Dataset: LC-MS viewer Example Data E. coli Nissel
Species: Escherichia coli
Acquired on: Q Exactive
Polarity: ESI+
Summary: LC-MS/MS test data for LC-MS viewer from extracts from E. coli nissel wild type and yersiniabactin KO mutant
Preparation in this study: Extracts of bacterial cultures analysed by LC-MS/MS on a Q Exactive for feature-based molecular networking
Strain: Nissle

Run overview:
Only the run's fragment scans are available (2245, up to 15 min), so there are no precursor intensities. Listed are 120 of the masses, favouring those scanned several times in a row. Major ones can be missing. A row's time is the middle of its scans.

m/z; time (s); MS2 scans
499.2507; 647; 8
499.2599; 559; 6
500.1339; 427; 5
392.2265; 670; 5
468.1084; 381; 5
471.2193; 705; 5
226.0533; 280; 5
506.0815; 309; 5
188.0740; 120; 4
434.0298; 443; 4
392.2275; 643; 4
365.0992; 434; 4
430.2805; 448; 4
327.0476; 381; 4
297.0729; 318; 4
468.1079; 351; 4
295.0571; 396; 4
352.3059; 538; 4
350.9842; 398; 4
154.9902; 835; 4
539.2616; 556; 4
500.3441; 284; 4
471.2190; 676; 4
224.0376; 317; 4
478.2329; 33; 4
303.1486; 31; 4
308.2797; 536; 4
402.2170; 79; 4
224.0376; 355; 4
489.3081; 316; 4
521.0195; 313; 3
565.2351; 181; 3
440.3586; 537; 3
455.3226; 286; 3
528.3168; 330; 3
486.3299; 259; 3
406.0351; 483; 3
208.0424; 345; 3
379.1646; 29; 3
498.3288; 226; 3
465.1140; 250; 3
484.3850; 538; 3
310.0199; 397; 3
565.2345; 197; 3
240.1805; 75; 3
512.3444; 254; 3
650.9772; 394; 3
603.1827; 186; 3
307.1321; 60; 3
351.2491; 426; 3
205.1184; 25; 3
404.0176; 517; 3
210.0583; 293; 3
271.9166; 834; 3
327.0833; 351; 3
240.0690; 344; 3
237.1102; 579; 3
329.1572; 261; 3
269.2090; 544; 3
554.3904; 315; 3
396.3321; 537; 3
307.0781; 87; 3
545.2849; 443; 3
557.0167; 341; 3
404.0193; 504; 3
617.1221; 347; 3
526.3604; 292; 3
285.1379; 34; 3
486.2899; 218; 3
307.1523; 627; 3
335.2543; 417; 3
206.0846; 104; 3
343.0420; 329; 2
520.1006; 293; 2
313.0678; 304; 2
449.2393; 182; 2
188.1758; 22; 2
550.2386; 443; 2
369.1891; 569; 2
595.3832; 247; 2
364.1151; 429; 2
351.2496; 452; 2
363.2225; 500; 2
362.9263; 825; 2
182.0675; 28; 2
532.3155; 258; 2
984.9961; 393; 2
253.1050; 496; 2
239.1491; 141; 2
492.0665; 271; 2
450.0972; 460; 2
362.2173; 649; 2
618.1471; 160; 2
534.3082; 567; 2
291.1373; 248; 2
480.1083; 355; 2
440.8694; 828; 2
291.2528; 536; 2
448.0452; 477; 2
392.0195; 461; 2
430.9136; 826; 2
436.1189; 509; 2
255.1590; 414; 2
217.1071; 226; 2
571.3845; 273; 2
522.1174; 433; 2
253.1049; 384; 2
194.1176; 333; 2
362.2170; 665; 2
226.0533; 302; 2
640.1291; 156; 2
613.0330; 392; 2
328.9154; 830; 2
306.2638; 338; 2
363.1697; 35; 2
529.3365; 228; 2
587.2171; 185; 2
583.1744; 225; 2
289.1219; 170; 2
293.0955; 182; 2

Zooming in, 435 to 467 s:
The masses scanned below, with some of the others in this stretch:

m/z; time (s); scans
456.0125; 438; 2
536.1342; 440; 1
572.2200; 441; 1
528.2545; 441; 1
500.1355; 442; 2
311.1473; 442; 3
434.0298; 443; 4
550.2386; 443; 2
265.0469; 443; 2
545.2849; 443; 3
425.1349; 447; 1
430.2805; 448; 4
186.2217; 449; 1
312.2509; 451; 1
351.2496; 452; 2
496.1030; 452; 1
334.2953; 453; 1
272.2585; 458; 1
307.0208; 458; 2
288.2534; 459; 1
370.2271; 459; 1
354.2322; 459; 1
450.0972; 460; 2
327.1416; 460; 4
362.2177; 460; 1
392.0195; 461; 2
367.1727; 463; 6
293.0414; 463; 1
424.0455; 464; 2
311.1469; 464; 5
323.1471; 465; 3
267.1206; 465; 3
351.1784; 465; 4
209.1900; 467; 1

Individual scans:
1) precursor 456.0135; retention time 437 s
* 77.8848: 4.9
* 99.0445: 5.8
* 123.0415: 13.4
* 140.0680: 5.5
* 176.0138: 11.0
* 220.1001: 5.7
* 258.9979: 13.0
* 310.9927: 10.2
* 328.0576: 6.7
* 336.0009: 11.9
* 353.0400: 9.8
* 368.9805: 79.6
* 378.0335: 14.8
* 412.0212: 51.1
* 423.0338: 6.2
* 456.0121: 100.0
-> Best ion formula, uncertain: C18H15N3NaO4S3+. This ion alone may not settle the call.
Peaks:
  456.0121: C18H15N3NaO4S3+ precursor
  412.0212: C17H15N3NaO2S3+
  378.0335: C17H13N3NaO2S2+
  368.9805: C15H10N2NaO2S3+
  336.0009: C15H9N2NaO2S2+•
  328.0576: C16H14N3OS2+
  310.9927: C13H8N2NaO2S2+
  258.9979: C10H8N2NaOS2+
  123.0415: C5H8NaO2+
  99.0445: C5H7O2+

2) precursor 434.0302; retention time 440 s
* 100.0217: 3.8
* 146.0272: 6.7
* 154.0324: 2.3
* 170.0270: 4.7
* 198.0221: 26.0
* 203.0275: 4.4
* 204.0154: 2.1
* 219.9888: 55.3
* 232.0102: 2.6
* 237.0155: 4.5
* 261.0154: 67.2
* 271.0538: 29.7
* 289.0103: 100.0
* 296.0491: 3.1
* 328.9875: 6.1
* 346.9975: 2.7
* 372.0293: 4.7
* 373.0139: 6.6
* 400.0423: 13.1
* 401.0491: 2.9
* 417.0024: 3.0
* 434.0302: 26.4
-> C18H16N3O4S3+; most likely C18H15N3O4S3 as [M+H]+. No structure assigned.
Candidates for C18H15N3O4S3 [M+H]+, with the chance of each:
  0.16 O=C(O)C1CSC(CC(=O)C2CSC(c3csc(-c4ccccc4O)n3)=N2)=N1 (in silico)
  0.84 other
Peaks:
  434.0302: C18H16N3O4S3+ precursor
  400.0423: C18H14N3O4S2+
  373.0139: C17H13N2O2S3+
  372.0293: C17H14N3OS3+
  328.9875: C15H9N2OS3+
  289.0103: C13H9N2O2S2+
  271.0538: C14H11N2O2S+
  261.0154: C12H9N2OS2+
  237.0155: C10H9N2OS2+
  219.9888: C10H6NOS2+
  203.0275: C10H7N2OS+
  198.0221: C8H8NO3S+
  170.0270: C7H8NO2S+
  146.0272: C5H8NO2S+

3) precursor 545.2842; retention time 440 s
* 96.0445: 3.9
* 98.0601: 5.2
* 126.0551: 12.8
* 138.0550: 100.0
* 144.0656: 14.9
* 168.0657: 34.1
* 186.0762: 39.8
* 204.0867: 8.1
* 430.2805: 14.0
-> C22H46N2O11P+; most likely C22H42NO11P as [M+NH4]+. No structure assigned.
Candidates for C22H42NO11P [M+NH4]+, with the chance of each:
  0.28 CCCCCCCCCCCC(O)CC(=O)OC1C(O)C(CO)OC(OP(=O)(O)O)C1NC(C)=O
  0.72 other
Peaks:
  204.0867: C8H14NO5+
  186.0762: C8H12NO4+
  168.0657: C8H10NO3+
  144.0656: C6H10NO3+
  138.0550: C7H8NO2+
  126.0551: C6H8NO2+
  98.0601: C5H8NO+

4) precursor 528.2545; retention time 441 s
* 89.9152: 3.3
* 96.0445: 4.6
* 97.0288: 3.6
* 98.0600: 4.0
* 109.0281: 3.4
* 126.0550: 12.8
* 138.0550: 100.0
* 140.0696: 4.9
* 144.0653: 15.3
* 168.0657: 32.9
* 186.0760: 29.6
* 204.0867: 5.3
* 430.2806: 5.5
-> Best ion formula, uncertain: C22H43NO11P+. This ion alone may not settle the call.
Peaks:
  430.2806: C22H40NO7+
  204.0867: C8H14NO5+
  186.0760: C8H12NO4+
  168.0657: C8H10NO3+
  144.0653: C6H10NO3+
  138.0550: C7H8NO2+
  126.0550: C6H8NO2+
  98.0600: C5H8NO+
  96.0445: C5H6NO+

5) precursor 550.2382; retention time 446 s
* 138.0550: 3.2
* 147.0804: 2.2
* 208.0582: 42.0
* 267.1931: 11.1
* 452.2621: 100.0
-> Comes out with scan 3, and the two masses fit one molecule, C22H42NO11P, as [M+NH4]+ there and [M+Na]+ here. The ion is then C22H42NNaO11P+.
Peaks:
  452.2621: C22H39NNaO7+
  267.1931: C14H28NaO3+
  208.0582: C8H11NNaO4+

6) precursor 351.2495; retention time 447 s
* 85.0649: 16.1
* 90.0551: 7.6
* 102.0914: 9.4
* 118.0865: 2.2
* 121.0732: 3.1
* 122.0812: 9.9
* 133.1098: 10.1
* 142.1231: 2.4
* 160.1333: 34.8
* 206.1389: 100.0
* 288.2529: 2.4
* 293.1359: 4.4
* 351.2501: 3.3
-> Small ions: 160.1333 C8H18NO2+, 122.0812 C4H12NO3+, 102.0914 C5H12NO+, 90.0551 C3H8NO2+, 85.0649 C5H9O+. Candidate ion formulas, none certain: C16H35N2O6+ 0.32. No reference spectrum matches.

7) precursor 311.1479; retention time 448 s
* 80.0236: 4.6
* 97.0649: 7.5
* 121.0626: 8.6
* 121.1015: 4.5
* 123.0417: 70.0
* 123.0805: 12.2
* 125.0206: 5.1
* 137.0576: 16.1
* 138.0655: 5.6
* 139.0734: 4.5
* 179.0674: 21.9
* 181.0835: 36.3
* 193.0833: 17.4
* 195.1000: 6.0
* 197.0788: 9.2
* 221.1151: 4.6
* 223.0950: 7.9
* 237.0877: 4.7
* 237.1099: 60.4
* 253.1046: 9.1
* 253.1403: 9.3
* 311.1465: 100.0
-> C14H24NaO6+; most likely C14H24O6 as [M+Na]+. No structure assigned.
Peaks:
  311.1465: C14H24NaO6+ precursor
  253.1403: C12H22NaO4+
  253.1046: C11H18NaO5+
  237.1099: C11H18NaO4+
  223.0950: C10H16NaO4+
  221.1151: C11H18NaO3+
  197.0788: C8H14NaO4+
  195.1000: C9H16NaO3+
  193.0833: C9H14NaO3+
  181.0835: C8H14NaO3+
  179.0674: C8H12NaO3+
  139.0734: C6H12NaO2+
  137.0576: C6H10NaO2+
  125.0206: C4H6NaO3+
  123.0805: C8H11O+
  123.0417: C5H8NaO2+
  121.1015: C9H13+
  121.0626: C6H10NaO+
  97.0649: C6H9O+

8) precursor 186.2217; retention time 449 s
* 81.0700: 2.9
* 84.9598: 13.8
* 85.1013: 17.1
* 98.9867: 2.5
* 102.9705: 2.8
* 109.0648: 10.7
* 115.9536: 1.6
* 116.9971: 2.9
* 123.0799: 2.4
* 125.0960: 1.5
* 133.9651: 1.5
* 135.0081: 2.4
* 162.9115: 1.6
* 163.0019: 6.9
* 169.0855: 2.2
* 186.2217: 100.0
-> Composition C12H28N+; not identified further.

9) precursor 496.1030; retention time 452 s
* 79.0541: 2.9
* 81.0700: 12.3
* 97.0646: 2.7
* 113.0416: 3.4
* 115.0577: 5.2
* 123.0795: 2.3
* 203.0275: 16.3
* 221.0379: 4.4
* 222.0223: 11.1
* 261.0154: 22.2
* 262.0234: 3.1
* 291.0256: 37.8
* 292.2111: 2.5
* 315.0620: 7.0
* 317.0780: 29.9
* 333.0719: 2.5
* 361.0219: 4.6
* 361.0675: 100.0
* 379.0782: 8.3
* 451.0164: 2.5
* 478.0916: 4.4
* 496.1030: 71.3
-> Best ion formula, uncertain: C21H26N3O5S3+.
Peaks:
  496.1030: C21H26N3O5S3+ precursor
  478.0916: C21H24N3O4S3+
  379.0782: C17H19N2O4S2+
  361.0675: C17H17N2O3S2+
  317.0780: C16H17N2OS2+
  315.0620: C16H15N2OS2+
  291.0256: C13H11N2O2S2+
  261.0154: C12H9N2OS2+
  222.0223: C10H8NO3S+
  203.0275: C10H7N2OS+
  115.0577: C6H11S+
  81.0700: C6H9+

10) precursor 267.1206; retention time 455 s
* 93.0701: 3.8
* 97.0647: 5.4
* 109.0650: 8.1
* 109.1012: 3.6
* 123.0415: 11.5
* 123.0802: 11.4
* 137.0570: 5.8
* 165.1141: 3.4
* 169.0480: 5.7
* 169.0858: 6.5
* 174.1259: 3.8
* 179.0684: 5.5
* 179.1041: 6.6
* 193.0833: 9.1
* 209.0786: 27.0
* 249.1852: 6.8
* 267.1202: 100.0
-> C12H20NaO5+; most likely C12H20O5 as [M+Na]+. No structure assigned.
Peaks:
  267.1202: C12H20NaO5+ precursor
  209.0786: C9H14NaO4+
  193.0833: C9H14NaO3+
  179.1041: C9H16NaO2+
  179.0684: C8H12NaO3+
  169.0858: C9H13O3+
  169.0480: C6H10NaO4+
  137.0570: C6H10NaO2+
  123.0802: C8H11O+
  123.0415: C5H8NaO2+
  109.1012: C8H13+
  109.0650: C7H9O+
  97.0647: C6H9O+
  93.0701: C7H9+

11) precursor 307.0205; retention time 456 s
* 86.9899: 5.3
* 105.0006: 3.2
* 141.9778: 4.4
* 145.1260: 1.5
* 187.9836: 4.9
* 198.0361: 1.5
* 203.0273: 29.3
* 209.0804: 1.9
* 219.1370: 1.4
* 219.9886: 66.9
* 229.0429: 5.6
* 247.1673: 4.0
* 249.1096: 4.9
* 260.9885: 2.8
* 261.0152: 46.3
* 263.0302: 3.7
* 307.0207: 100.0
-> [M+H]+ of C13H10N2O3S2; best candidate, uncertain: O=C(O)C1CSC(c2csc(-c3ccccc3O)n2)=N1. Class: Carboxylic acids and derivatives.
Candidates for C13H10N2O3S2 [M+H]+, with the chance of each:
  0.54 O=C(O)C1CSC(c2csc(-c3ccccc3O)n2)=N1
  0.06 C=COc1ccc2nc(C3=NC(C(=O)O)CS3)sc2c1
  0.03 O=C(O)C1CSC(C=Cc2nc3ccc(O)cc3s2)=N1
  0.37 other
Peaks:
  307.0207: C13H11N2O3S2+ precursor
  263.0302: C12H11N2OS2+
  261.0152: C12H9N2OS2+
  229.0429: C12H9N2OS+
  219.9886: C10H6NOS2+
  203.0273: C10H7N2OS+
  187.9836: C6H6NO2S2+
  141.9778: C5H4NS2+
  105.0006: C3H5O2S+
  86.9899: C3H3OS+

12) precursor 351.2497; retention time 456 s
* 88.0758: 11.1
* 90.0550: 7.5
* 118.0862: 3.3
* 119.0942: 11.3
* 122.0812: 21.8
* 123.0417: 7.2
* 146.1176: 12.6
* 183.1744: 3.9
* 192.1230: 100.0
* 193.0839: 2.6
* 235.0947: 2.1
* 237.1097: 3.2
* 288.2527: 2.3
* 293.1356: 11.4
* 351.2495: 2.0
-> Best ion formula, uncertain: C16H35N2O6+.
Peaks:
  351.2495: C16H35N2O6+ precursor
  192.1230: C8H18NO4+
  146.1176: C7H16NO2+
  122.0812: C4H12NO3+
  90.0550: C3H8NO2+
  88.0758: C4H10NO+

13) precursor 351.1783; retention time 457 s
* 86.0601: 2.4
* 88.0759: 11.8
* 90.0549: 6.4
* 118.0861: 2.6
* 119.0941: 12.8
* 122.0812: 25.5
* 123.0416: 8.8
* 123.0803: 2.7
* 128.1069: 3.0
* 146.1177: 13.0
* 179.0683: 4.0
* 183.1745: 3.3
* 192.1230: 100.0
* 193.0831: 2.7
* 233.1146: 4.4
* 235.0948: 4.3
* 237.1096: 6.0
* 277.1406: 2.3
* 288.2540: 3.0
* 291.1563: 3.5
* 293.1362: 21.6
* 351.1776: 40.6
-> Best ion formula, uncertain: C17H28NaO6+. This scan alone may not settle the call. Much of the strong signal is not assigned to this ion.

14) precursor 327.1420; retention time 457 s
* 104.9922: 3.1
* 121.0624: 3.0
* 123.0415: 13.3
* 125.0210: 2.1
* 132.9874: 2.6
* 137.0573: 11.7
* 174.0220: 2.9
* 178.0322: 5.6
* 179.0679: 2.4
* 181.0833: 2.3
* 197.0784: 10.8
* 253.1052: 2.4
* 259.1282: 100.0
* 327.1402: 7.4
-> Best ion formula, uncertain: C14H24NaO7+. This scan alone may not settle the call.

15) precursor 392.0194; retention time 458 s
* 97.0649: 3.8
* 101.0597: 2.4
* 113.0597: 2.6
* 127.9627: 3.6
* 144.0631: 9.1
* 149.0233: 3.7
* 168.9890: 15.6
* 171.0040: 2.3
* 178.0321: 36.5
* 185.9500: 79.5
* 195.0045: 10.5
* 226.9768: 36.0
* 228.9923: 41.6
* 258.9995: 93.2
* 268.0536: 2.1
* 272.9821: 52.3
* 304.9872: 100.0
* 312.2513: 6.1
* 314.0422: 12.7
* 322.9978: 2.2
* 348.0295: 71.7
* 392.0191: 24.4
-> Best ion formula, uncertain: C16H14N3O3S3+.
Candidates for C16H13N3O3S3 [M+H]+, with the chance of each:
  0.18 O=C(O)C1CSC(c2csc(C3CSC(c4ccccc4O)=N3)n2)=N1 (in silico)
  0.82 other
Peaks:
  392.0191: C16H14N3O3S3+ precursor
  348.0295: C15H14N3OS3+
  314.0422: C15H12N3OS2+
  304.9872: C13H9N2OS3+
  272.9821: C9H9N2O2S3+
  258.9995: C12H7N2OS2+
  228.9923: C8H9N2S3+
  226.9768: C8H7N2S3+
  195.0045: C8H7N2S2+
  178.0321: C9H8NOS+
  168.9890: C6H5N2S2+

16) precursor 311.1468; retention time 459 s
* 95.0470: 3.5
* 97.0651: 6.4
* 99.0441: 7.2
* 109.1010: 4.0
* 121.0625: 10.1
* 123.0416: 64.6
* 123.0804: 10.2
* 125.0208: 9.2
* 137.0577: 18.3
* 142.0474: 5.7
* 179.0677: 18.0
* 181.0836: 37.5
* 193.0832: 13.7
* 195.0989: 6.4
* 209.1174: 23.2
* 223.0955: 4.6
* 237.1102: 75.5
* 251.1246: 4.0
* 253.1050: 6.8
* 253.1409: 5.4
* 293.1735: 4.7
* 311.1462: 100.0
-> C14H24NaO6+; most likely C14H24O6 as [M+Na]+. No structure assigned.
Peaks:
  311.1462: C14H24NaO6+ precursor
  253.1409: C12H22NaO4+
  253.1050: C11H18NaO5+
  251.1246: C12H20NaO4+
  237.1102: C11H18NaO4+
  209.1174: C12H17O3+
  195.0989: C9H16NaO3+
  193.0832: C9H14NaO3+
  181.0836: C8H14NaO3+
  179.0677: C8H12NaO3+
  137.0577: C6H10NaO2+
  125.0208: C4H6NaO3+
  123.0804: C8H11O+
  123.0416: C5H8NaO2+
  121.0625: C6H10NaO+
  109.1010: C8H13+
  99.0441: C5H7O2+
  97.0651: C6H9O+
  95.0470: C4H8NaO+

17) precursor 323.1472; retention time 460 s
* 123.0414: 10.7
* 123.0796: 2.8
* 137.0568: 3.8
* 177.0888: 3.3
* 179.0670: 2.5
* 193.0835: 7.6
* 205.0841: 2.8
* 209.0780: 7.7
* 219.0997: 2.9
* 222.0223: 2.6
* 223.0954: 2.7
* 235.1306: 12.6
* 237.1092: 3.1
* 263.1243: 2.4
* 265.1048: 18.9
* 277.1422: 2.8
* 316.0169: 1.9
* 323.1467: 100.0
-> C15H24NaO6+; most likely C15H24O6 as [M+Na]+. No structure assigned.
Peaks:
  323.1467: C15H24NaO6+ precursor
  277.1422: C14H22NaO4+
  265.1048: C12H18NaO5+
  237.1092: C11H18NaO4+
  235.1306: C12H20NaO3+
  219.0997: C11H16NaO3+
  209.0780: C9H14NaO4+
  205.0841: C10H14NaO3+
  193.0835: C9H14NaO3+
  179.0670: C8H12NaO3+
  177.0888: C9H14NaO2+
  137.0568: C6H10NaO2+
  123.0796: C8H11O+
  123.0414: C5H8NaO2+

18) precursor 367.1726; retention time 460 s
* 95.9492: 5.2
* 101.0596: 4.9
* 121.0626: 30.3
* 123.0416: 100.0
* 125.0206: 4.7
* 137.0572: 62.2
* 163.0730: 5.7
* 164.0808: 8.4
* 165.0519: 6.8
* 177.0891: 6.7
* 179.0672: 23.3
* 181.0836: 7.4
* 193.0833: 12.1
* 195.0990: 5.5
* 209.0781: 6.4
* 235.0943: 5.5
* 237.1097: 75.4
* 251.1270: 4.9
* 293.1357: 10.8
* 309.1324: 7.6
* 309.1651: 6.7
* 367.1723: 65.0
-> C17H28NaO7+; most likely C17H28O7 as [M+Na]+. No structure assigned.
Peaks:
  367.1723: C17H28NaO7+ precursor
  293.1357: C14H22NaO5+
  251.1270: C14H19O4+
  237.1097: C11H18NaO4+
  235.0943: C11H16NaO4+
  209.0781: C9H14NaO4+
  195.0990: C9H16NaO3+
  193.0833: C9H14NaO3+
  181.0836: C8H14NaO3+
  179.0672: C8H12NaO3+
  177.0891: C9H14NaO2+
  165.0519: C7H10NaO3+
  163.0730: C8H12NaO2+
  137.0572: C6H10NaO2+
  125.0206: C4H6NaO3+
  123.0416: C5H8NaO2+
  121.0626: C6H10NaO+
  101.0596: C5H9O2+

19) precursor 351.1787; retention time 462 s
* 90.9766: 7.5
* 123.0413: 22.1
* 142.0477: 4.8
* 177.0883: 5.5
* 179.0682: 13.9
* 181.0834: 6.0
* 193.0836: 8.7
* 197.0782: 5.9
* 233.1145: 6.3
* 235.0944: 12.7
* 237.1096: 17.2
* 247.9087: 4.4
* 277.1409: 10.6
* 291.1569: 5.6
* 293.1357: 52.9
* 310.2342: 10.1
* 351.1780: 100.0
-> C17H28NaO6+; most likely C17H28O6 as [M+Na]+. No structure assigned.
Peaks:
  351.1780: C17H28NaO6+ precursor
  293.1357: C14H22NaO5+
  291.1569: C15H24NaO4+
  277.1409: C14H22NaO4+
  237.1096: C11H18NaO4+
  235.0944: C11H16NaO4+
  233.1145: C12H18NaO3+
  197.0782: C8H14NaO4+
  193.0836: C9H14NaO3+
  181.0834: C8H14NaO3+
  179.0682: C8H12NaO3+
  177.0883: C9H14NaO2+
  123.0413: C5H8NaO2+

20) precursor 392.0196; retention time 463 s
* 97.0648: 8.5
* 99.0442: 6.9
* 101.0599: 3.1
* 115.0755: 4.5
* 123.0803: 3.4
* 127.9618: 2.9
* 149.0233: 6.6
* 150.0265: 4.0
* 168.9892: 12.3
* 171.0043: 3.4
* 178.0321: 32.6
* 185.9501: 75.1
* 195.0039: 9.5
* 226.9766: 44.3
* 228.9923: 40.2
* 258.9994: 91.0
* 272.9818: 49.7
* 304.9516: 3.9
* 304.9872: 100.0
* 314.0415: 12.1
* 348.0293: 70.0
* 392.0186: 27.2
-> Best ion formula, uncertain: C16H14N3O3S3+.
Candidates for C16H13N3O3S3 [M+H]+, with the chance of each:
  0.18 O=C(O)C1CSC(c2csc(C3CSC(c4ccccc4O)=N3)n2)=N1 (in silico)
  0.82 other
Peaks:
  392.0186: C16H14N3O3S3+ precursor
  348.0293: C15H14N3OS3+
  314.0415: C15H12N3OS2+
  304.9872: C13H9N2OS3+
  272.9818: C9H9N2O2S3+
  258.9994: C12H7N2OS2+
  228.9923: C8H9N2S3+
  226.9766: C8H7N2S3+
  195.0039: C8H7N2S2+
  178.0321: C9H8NOS+
  168.9892: C6H5N2S2+
  149.0233: C8H5O3+
  99.0442: C5H7O2+
  97.0648: C6H9O+

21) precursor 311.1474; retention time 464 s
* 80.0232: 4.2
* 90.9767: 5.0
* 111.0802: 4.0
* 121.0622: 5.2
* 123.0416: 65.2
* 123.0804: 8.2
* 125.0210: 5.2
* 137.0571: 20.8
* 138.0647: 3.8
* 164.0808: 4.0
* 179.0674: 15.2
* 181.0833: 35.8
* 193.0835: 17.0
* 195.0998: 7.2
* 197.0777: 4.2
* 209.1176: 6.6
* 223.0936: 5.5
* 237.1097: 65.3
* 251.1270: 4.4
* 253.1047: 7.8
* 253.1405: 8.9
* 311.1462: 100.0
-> C14H24NaO6+; most likely C14H24O6 as [M+Na]+. No structure assigned.
Peaks:
  311.1462: C14H24NaO6+ precursor
  253.1405: C12H22NaO4+
  253.1047: C11H18NaO5+
  251.1270: C14H19O4+
  237.1097: C11H18NaO4+
  223.0936: C10H16NaO4+
  209.1176: C12H17O3+
  197.0777: C8H14NaO4+
  195.0998: C9H16NaO3+
  193.0835: C9H14NaO3+
  181.0833: C8H14NaO3+
  179.0674: C8H12NaO3+
  137.0571: C6H10NaO2+
  125.0210: C4H6NaO3+
  123.0804: C8H11O+
  123.0416: C5H8NaO2+
  121.0622: C6H10NaO+
  111.0802: C7H11O+

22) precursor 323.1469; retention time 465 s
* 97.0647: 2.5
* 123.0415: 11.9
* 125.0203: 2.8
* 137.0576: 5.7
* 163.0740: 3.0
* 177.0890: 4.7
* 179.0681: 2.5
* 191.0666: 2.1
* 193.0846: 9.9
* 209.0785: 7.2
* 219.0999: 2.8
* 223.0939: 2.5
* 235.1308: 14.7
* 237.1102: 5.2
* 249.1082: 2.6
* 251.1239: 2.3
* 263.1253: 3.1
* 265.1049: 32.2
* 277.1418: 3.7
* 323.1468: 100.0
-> C15H24NaO6+; most likely C15H24O6 as [M+Na]+. No structure assigned.
Peaks:
  323.1468: C15H24NaO6+ precursor
  277.1418: C14H22NaO4+
  265.1049: C12H18NaO5+
  263.1253: C13H20NaO4+
  237.1102: C11H18NaO4+
  235.1308: C12H20NaO3+
  223.0939: C10H16NaO4+
  219.0999: C11H16NaO3+
  209.0785: C9H14NaO4+
  179.0681: C8H12NaO3+
  177.0890: C9H14NaO2+
  163.0740: C8H12NaO2+
  137.0576: C6H10NaO2+
  125.0203: C4H6NaO3+
  123.0415: C5H8NaO2+
  97.0647: C6H9O+

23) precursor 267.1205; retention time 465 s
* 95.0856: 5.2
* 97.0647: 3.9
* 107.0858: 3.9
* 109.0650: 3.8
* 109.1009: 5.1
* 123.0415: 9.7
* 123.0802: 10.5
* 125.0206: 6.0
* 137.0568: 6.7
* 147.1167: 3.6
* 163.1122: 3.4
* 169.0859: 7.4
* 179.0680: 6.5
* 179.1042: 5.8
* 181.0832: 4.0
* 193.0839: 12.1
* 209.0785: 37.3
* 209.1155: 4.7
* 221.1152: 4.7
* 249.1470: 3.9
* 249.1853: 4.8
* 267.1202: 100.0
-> C12H20NaO5+; most likely C12H20O5 as [M+Na]+. No structure assigned.
Peaks:
  267.1202: C12H20NaO5+ precursor
  221.1152: C11H18NaO3+
  209.1155: C10H18NaO3+
  209.0785: C9H14NaO4+
  193.0839: C9H14NaO3+
  181.0832: C8H14NaO3+
  179.1042: C9H16NaO2+
  179.0680: C8H12NaO3+
  169.0859: C9H13O3+
  163.1122: C11H15O+
  147.1167: C11H15+
  137.0568: C6H10NaO2+
  125.0206: C4H6NaO3+
  123.0802: C8H11O+
  123.0415: C5H8NaO2+
  109.1009: C8H13+
  109.0650: C7H9O+
  107.0858: C8H11+
  97.0647: C6H9O+
  95.0856: C7H11+

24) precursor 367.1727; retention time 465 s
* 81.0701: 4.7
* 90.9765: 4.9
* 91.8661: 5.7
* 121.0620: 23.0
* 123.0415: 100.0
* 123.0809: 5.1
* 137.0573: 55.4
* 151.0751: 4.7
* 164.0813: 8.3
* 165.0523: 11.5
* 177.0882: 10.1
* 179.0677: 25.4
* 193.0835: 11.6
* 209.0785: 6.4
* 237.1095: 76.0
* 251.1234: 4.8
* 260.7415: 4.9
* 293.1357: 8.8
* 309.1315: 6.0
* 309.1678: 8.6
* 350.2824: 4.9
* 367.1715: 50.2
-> C17H28NaO7+; most likely C17H28O7 as [M+Na]+. No structure assigned.
Peaks:
  367.1715: C17H28NaO7+ precursor
  309.1678: C15H26NaO5+
  309.1315: C14H22NaO6+
  293.1357: C14H22NaO5+
  237.1095: C11H18NaO4+
  209.0785: C9H14NaO4+
  193.0835: C9H14NaO3+
  179.0677: C8H12NaO3+
  177.0882: C9H14NaO2+
  165.0523: C7H10NaO3+
  151.0751: C9H11O2+
  137.0573: C6H10NaO2+
  123.0809: C8H11O+
  123.0415: C5H8NaO2+
  121.0620: C6H10NaO+
  81.0701: C6H9+

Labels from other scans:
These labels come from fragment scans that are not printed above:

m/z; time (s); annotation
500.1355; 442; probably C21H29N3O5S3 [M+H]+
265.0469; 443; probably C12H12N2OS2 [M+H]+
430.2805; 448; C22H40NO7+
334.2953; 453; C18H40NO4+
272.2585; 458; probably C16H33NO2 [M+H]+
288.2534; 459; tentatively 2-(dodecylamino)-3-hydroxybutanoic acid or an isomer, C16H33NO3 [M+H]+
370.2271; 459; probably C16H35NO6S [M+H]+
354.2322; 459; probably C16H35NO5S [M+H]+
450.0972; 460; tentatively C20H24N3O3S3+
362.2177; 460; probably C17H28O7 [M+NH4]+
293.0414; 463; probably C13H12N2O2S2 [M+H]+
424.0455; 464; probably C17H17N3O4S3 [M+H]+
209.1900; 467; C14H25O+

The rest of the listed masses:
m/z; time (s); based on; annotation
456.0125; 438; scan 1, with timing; probably [M+Na]+ of the molecule that gives 434.0298 (C18H15N3O4S3)
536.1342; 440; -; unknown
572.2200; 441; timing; probably [M+2Na-H]+ of the molecule that gives 545.2849 (C22H42NO11P)
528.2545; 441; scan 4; tentatively C22H43NO11P+
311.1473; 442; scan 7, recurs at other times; probably C14H24O6 [M+Na]+ (perhaps background, or a peak's tail)
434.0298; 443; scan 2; probably C18H15N3O4S3 [M+H]+
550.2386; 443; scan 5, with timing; probably [M+Na]+ of the molecule that gives 545.2849 (C22H42NO11P)
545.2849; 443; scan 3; probably C22H42NO11P [M+NH4]+
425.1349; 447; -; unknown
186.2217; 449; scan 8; probably C12H28N+
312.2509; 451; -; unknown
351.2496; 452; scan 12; tentatively C16H35N2O6+
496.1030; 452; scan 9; tentatively C21H26N3O5S3+
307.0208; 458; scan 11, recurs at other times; tentatively O=C(O)C1CSC(c2csc(-c3ccccc3O)n2)=N1, C13H10N2O3S2 [M+H]+ (perhaps background, or a peak's tail)
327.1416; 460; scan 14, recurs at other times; tentatively C14H24NaO7+ (perhaps background, or a peak's tail)
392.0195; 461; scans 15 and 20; tentatively C16H14N3O3S3+
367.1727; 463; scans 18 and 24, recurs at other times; probably C17H28O7 [M+Na]+ (perhaps background, or a peak's tail)
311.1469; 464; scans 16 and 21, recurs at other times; probably C14H24O6 [M+Na]+ (perhaps background, or a peak's tail)
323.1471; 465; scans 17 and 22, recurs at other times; probably C15H24O6 [M+Na]+ (perhaps background, or a peak's tail)
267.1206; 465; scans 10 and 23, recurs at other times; probably C12H20O5 [M+Na]+ (perhaps background, or a peak's tail)
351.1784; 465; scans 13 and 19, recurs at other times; probably C17H28O6 [M+Na]+ (perhaps background, or a peak's tail)

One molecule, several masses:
- At 443 s, 2 masses probably come from one molecule, C18H15N3O4S3: 434.0298 [M+H]+ and 456.0125 [M+Na]+.
- At 443 s, 3 masses probably come from one molecule, C22H42NO11P: 545.2849 [M+NH4]+, 550.2386 [M+Na]+ and 572.2200 [M+2Na-H]+.